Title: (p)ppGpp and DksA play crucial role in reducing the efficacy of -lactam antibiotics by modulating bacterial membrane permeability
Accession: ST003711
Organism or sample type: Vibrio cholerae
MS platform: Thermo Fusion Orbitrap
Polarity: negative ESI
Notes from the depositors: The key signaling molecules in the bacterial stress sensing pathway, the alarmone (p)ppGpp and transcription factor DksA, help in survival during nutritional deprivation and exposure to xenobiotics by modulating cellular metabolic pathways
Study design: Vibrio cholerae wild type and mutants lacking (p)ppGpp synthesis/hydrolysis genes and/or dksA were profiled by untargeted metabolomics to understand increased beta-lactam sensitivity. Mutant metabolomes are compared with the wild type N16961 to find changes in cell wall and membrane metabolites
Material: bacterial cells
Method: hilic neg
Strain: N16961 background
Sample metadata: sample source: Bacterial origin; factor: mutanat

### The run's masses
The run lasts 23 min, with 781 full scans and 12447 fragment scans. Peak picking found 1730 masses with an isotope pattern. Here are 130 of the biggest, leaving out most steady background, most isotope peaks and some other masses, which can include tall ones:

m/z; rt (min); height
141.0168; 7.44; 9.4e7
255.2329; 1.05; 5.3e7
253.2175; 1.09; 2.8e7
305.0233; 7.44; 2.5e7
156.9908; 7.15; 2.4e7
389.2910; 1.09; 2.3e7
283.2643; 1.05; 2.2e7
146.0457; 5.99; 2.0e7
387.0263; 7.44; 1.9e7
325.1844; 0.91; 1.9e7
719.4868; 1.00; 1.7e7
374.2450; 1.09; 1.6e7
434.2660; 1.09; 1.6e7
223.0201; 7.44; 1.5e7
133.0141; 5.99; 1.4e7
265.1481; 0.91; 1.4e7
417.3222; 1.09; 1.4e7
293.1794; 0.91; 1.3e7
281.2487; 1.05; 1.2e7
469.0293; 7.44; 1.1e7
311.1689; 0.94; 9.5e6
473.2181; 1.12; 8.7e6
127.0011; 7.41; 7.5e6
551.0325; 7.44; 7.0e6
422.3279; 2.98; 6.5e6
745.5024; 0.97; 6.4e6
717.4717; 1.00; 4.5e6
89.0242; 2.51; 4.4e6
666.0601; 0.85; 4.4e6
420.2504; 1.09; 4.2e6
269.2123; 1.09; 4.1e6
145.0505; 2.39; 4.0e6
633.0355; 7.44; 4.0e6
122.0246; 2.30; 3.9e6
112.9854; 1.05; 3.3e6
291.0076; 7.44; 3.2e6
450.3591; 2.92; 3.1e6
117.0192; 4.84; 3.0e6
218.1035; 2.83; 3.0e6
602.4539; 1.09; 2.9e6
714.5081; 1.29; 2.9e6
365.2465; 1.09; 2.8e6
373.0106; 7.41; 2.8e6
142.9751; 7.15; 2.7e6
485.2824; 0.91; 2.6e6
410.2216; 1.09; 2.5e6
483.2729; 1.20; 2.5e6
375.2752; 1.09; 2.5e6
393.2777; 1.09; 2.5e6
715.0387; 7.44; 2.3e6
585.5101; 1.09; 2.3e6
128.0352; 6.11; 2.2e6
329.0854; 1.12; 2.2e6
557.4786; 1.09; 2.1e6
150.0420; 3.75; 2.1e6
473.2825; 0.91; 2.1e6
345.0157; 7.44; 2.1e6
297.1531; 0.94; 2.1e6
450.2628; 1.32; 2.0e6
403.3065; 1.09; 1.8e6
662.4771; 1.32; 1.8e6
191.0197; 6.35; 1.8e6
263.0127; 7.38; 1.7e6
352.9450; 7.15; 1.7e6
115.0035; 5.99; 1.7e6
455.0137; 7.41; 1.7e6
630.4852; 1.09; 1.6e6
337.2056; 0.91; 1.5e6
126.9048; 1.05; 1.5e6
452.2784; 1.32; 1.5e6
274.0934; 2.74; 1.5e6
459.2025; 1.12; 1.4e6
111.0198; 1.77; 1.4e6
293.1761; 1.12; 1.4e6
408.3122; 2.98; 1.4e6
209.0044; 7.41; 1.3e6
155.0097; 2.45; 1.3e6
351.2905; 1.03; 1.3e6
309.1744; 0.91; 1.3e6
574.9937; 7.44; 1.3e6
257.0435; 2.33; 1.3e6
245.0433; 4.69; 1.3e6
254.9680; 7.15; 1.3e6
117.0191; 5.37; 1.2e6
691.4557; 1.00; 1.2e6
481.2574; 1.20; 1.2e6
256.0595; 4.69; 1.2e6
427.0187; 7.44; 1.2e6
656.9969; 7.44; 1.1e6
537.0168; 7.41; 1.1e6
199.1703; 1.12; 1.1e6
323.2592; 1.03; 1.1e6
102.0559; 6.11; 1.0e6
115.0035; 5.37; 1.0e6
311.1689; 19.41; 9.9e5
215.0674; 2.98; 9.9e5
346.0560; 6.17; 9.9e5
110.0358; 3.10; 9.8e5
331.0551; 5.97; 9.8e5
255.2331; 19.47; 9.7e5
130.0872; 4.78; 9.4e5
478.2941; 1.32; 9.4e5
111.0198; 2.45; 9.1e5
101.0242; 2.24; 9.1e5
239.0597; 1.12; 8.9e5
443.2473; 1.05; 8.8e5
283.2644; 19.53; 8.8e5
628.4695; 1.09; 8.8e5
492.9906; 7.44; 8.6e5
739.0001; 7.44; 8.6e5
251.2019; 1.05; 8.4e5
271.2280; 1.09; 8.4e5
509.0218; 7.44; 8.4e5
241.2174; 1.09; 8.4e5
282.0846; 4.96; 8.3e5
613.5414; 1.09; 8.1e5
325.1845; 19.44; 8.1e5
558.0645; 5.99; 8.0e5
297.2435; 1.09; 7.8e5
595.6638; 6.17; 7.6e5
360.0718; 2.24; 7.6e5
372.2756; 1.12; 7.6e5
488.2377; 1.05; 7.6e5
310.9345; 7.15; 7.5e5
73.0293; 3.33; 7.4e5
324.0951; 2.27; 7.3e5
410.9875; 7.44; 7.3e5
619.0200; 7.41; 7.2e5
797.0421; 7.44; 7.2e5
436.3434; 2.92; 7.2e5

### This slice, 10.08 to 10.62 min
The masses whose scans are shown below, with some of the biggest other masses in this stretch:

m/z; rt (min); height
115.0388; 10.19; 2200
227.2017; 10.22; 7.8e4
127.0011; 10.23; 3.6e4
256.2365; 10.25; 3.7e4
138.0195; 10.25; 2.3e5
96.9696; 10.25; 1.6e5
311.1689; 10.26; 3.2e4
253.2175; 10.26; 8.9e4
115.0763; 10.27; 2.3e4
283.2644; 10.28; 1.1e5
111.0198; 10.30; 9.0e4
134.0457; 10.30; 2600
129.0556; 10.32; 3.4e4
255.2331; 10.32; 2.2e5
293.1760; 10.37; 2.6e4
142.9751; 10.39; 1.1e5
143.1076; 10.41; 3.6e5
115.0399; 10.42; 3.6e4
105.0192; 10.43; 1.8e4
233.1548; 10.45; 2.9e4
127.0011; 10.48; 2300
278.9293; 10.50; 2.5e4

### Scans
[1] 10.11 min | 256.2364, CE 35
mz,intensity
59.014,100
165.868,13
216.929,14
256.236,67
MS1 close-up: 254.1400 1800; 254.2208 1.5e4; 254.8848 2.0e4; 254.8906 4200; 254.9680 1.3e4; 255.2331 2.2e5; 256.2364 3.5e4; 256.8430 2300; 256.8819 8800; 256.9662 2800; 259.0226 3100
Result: Composition C16H31O2-; not identified further. The selected precursor is its M+1 isotope peak.

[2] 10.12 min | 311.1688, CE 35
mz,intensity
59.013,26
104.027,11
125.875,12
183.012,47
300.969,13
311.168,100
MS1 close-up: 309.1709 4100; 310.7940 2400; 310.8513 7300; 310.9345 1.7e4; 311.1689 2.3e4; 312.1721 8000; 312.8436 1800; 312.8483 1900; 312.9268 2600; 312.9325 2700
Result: Likely formula C17H28O3S ([M-H]-, ion C17H27O3S-). Class: Benzene and substituted derivatives. A better scan would help confirm this. The spectrum may be mixed.
Structure candidates for C17H28O3S [M-H]-, most likely first: 4-undecan-3-ylbenzenesulfonic acid, CCCCCCCCC(CC)c1ccc(S(=O)(=O)O)cc1: 5%; C11-LAS, CCCCCCC(CCCC)c1ccc(S(=O)(=O)O)cc1: 5%; 4-undecan-4-ylbenzenesulfonic acid, CCCCCCCC(CCC)c1ccc(S(=O)(=O)O)cc1 (in silico): 3%; 4-undecylbenzenesulfonic acid, CCCCCCCCCCCc1ccc(S(=O)(=O)O)cc1: 3%; none of these: 84%

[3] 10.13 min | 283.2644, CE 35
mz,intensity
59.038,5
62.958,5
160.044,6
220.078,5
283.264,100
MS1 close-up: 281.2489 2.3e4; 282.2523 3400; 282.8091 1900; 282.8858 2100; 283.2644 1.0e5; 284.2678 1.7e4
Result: Best ion formula, uncertain: C18H35O2-.

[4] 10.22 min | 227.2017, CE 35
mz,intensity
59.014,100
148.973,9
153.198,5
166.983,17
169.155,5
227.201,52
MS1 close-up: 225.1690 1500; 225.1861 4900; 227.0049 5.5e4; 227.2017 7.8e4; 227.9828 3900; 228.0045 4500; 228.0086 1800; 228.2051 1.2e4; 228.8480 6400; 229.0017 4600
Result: Likely formula C14H28O2 ([M-H]-, ion C14H27O2-). Class: Fatty Acyls.
Structure candidates for C14H28O2 [M-H]-, most likely first: Dodecyl acetate, CCCCCCCCCCCCOC(C)=O: 11%; Myristic acid, CCCCCCCCCCCCCC(=O)O: 10%; none of these: 79%

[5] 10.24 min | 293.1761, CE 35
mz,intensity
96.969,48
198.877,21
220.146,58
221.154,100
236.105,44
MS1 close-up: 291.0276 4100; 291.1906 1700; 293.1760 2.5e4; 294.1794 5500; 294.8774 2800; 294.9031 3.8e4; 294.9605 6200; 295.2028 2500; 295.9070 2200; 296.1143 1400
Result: Composition C17H25O4-; not identified further.

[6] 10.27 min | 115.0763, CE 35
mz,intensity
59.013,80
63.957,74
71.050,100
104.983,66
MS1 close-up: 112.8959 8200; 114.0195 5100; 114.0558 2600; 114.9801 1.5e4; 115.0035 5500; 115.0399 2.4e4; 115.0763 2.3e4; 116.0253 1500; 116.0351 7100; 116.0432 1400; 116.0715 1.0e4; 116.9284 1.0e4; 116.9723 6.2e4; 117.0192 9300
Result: Composition C6H11O2-; not identified further.

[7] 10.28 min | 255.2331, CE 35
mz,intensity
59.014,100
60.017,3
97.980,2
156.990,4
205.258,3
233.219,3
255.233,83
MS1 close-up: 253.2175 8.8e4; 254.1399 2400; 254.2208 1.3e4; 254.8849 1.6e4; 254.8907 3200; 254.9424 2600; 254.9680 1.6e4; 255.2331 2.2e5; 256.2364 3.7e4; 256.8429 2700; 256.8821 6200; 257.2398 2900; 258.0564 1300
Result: Likely formula C16H32O2 ([M-H]-, ion C16H31O2-). Class: Fatty Acyls.

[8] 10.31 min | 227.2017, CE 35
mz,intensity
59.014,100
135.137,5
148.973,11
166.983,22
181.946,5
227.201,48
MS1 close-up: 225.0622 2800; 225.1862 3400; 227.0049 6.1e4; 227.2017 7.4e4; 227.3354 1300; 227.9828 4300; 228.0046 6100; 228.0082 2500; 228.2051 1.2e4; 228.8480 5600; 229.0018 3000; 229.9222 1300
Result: Likely formula C14H28O2 ([M-H]-, ion C14H27O2-). Class: Fatty Acyls.
Structure candidates for C14H28O2 [M-H]-, most likely first: Dodecyl acetate, CCCCCCCCCCCCOC(C)=O: 11%; Myristic acid, CCCCCCCCCCCCCC(=O)O: 10%; none of these: 79%

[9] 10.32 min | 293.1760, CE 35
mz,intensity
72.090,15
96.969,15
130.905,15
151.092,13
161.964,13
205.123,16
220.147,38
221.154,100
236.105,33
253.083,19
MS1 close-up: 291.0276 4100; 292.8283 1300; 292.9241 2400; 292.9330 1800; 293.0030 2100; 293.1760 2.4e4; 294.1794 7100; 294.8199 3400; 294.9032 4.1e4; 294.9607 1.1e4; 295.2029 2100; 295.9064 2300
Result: Composition C17H25O4-; not identified further.

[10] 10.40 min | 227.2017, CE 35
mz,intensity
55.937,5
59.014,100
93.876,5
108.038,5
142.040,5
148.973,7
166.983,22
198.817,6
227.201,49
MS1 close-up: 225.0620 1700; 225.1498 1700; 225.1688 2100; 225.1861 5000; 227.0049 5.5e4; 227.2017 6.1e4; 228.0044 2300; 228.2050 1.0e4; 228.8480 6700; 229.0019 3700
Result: Likely formula C14H28O2 ([M-H]-, ion C14H27O2-).
Structure candidates for C14H28O2 [M-H]-, most likely first: Dodecyl acetate, CCCCCCCCCCCCOC(C)=O: 11%; Myristic acid, CCCCCCCCCCCCCC(=O)O: 10%; none of these: 79%

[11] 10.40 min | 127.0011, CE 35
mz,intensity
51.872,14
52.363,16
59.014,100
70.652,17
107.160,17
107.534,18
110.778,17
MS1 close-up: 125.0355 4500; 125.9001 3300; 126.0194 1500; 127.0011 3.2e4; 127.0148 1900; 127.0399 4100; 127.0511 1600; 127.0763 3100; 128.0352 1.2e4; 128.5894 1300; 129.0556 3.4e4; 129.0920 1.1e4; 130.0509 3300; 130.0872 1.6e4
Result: Likely formula C3H6O4 ([M+Na-2H]-, ion C3H4NaO4-). Another ion of the same compound would help confirm this.

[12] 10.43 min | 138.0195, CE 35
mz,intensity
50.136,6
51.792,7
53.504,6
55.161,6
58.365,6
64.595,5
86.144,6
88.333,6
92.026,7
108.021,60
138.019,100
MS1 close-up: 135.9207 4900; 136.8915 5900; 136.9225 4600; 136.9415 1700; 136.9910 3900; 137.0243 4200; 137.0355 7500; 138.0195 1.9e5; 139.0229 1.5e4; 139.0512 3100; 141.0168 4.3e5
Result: [M-H]- of C6H5NO3; best candidate, uncertain: 4-Nitrophenol, O=[N+]([O-])c1ccc(O)cc1.

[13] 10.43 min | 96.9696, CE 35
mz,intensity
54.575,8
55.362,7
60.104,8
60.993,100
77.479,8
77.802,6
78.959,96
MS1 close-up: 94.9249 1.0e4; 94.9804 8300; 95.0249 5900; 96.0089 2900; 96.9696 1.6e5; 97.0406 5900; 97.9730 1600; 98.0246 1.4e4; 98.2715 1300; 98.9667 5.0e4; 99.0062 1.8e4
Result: Neutral losses: H2O to 78.959, HCl to 60.993. Likely formula CH3ClO3 ([M-H]-, ion CH2ClO3-). A better scan would help confirm this.
Structure candidates, most likely first: chloromethanetriol, OC(O)(O)Cl as [M-H]-: 25%; Carbonic acid, O=C(O)O as [M+Cl]-: 4%; none of these: 71%

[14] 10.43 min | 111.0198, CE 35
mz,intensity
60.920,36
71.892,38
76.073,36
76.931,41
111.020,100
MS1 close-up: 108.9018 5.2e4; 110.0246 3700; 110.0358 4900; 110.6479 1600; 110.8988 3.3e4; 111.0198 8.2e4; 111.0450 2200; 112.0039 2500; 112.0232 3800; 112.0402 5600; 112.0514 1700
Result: Likely inorganic or metal-containing ion.

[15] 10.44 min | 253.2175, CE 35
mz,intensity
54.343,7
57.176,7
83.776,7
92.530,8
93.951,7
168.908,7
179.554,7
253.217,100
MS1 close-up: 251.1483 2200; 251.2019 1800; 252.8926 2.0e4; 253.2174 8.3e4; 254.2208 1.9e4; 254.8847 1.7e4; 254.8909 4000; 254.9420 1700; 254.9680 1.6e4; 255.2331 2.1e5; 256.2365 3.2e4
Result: Best ion formula, uncertain: C16H29O2-. A better scan would help confirm this.

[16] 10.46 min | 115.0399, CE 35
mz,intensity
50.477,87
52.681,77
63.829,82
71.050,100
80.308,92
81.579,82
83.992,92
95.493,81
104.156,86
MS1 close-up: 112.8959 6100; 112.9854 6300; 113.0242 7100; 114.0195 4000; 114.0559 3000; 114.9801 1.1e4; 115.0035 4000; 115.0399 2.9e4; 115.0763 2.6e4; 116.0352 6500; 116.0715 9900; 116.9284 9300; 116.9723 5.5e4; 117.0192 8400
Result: Neutral losses: CO2 to 71.050. Composition C5H7O3-; not identified further. A better scan would help confirm this. Some main peaks are unassigned, so the spectrum may be mixed. The spectrum may be mixed.

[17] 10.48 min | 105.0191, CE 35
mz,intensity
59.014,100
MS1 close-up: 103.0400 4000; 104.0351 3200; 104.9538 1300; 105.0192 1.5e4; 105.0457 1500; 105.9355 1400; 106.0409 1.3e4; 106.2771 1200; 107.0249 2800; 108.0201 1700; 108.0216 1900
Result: Neutral losses: CH2O2 to 59.014. Composition C3H5O4-; not identified further. A better scan would help confirm this.

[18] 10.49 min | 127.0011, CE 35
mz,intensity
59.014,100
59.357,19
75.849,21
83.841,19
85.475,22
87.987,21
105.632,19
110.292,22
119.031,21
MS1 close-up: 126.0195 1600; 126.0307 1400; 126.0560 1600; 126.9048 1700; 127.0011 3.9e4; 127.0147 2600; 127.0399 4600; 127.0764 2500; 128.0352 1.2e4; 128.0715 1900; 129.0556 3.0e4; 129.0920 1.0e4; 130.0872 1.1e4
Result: Best ion formula, uncertain: C3H4NaO4-. Another ion of the same compound would help confirm this. Some main peaks are unassigned, so the spectrum may be mixed.

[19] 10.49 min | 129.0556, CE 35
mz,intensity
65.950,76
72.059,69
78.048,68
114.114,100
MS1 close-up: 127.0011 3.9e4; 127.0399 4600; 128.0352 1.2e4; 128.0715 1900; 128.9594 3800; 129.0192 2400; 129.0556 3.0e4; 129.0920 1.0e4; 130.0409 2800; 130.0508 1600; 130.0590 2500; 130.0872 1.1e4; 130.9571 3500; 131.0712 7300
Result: Composition C6H9O3-; not identified further. A better scan would help confirm this. Some main peaks are unassigned, so the spectrum may be mixed.

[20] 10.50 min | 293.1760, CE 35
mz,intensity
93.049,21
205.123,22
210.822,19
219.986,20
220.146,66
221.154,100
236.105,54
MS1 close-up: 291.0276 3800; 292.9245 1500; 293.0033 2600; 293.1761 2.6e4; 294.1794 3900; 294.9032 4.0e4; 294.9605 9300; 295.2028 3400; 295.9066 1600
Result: Precursor ion composition C17H25O4-; no structure assigned.

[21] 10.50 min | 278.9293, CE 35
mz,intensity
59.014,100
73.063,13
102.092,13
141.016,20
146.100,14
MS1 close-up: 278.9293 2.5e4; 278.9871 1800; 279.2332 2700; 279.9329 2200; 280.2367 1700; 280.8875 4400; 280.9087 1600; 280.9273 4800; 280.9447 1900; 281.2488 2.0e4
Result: Likely salt cluster ion: C4H6O8ClNaK-.

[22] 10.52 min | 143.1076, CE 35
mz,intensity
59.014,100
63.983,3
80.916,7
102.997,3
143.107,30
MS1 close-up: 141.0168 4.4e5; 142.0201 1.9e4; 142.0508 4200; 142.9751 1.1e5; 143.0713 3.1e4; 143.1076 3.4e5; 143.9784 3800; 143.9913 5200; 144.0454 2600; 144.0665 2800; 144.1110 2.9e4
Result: Composition C8H15O2-; not identified further.

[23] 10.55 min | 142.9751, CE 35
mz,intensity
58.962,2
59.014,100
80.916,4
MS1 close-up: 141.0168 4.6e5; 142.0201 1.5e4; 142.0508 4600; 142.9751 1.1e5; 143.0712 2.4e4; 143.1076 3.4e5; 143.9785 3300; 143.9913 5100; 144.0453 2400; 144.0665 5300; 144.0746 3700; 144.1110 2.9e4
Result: Best ion formula, uncertain: C2H4ClO5-. Another ion of the same compound would help confirm this. The spectrum may be mixed.

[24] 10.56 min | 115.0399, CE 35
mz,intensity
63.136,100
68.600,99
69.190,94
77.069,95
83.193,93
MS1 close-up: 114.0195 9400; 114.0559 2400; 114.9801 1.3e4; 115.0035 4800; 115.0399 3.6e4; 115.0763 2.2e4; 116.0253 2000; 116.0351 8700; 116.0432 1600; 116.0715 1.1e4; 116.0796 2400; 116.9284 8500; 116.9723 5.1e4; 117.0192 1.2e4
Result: Best ion formula, uncertain: C5H7O3-. A better scan would help confirm this. Some main peaks are unassigned, so the spectrum may be mixed. The spectrum may be mixed.

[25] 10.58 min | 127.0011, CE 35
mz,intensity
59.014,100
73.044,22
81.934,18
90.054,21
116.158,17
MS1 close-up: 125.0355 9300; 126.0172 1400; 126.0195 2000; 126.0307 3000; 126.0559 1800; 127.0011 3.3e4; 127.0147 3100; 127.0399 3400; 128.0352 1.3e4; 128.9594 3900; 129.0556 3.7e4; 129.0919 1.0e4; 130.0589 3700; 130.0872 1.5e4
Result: Best ion formula, uncertain: C3H4NaO4-. Another ion of the same compound would help confirm this.

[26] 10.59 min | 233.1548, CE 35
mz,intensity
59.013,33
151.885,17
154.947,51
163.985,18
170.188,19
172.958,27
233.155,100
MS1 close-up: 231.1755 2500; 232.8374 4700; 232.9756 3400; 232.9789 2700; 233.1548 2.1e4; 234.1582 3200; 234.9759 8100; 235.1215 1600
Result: Best ion formula, uncertain: C15H21O2-. A better scan would help confirm this.

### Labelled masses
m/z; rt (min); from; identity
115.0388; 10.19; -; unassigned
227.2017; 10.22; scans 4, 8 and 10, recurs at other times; probably C14H28O2 [M-H]- (perhaps background, or a peak's tail)
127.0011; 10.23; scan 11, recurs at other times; probably C3H6O4 [M+Na-2H]- (perhaps background, or a peak's tail)
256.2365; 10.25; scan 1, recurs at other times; perhaps an isotope peak of C16H31O2- (perhaps background, or a peak's tail)
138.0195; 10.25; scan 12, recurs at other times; tentatively 4-Nitrophenol, C6H5NO3 [M-H]-, usually a lab contaminant (perhaps background, or a peak's tail)
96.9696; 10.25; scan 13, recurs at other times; probably CH3ClO3 [M-H]- (perhaps background, or a peak's tail)
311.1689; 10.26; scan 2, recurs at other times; probably C17H28O3S [M-H]- (the spectrum may be mixed) (perhaps background, or a peak's tail)
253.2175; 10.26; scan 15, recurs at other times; tentatively C16H29O2- (perhaps background, or a peak's tail)
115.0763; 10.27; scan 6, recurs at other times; C6H11O2- (perhaps background, or a peak's tail)
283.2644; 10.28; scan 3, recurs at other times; tentatively C18H35O2- (perhaps background, or a peak's tail)
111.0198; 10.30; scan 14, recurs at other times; probably an inorganic or metal-containing ion (perhaps background, or a peak's tail)
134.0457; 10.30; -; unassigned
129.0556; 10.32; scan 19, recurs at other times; probably C6H9O3- (the spectrum may be mixed) (perhaps background, or a peak's tail)
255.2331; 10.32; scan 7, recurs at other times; probably C16H32O2 [M-H]- (perhaps background, or a peak's tail)
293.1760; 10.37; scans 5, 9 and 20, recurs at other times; C17H25O4- (perhaps background, or a peak's tail)
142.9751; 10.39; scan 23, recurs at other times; tentatively C2H4ClO5- (the spectrum may be mixed) (perhaps background, or a peak's tail)
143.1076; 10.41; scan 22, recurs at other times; C8H15O2- (perhaps background, or a peak's tail)
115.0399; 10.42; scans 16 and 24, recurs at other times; probably C5H7O3- (the spectrum may be mixed) (perhaps background, or a peak's tail)
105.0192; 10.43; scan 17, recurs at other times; probably C3H5O4- (perhaps background, or a peak's tail)
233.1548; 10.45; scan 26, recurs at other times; tentatively C15H21O2- (perhaps background, or a peak's tail)
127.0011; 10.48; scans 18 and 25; tentatively C3H4NaO4- (the spectrum may be mixed)
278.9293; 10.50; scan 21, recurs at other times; probably a salt cluster ion (perhaps background, or a peak's tail)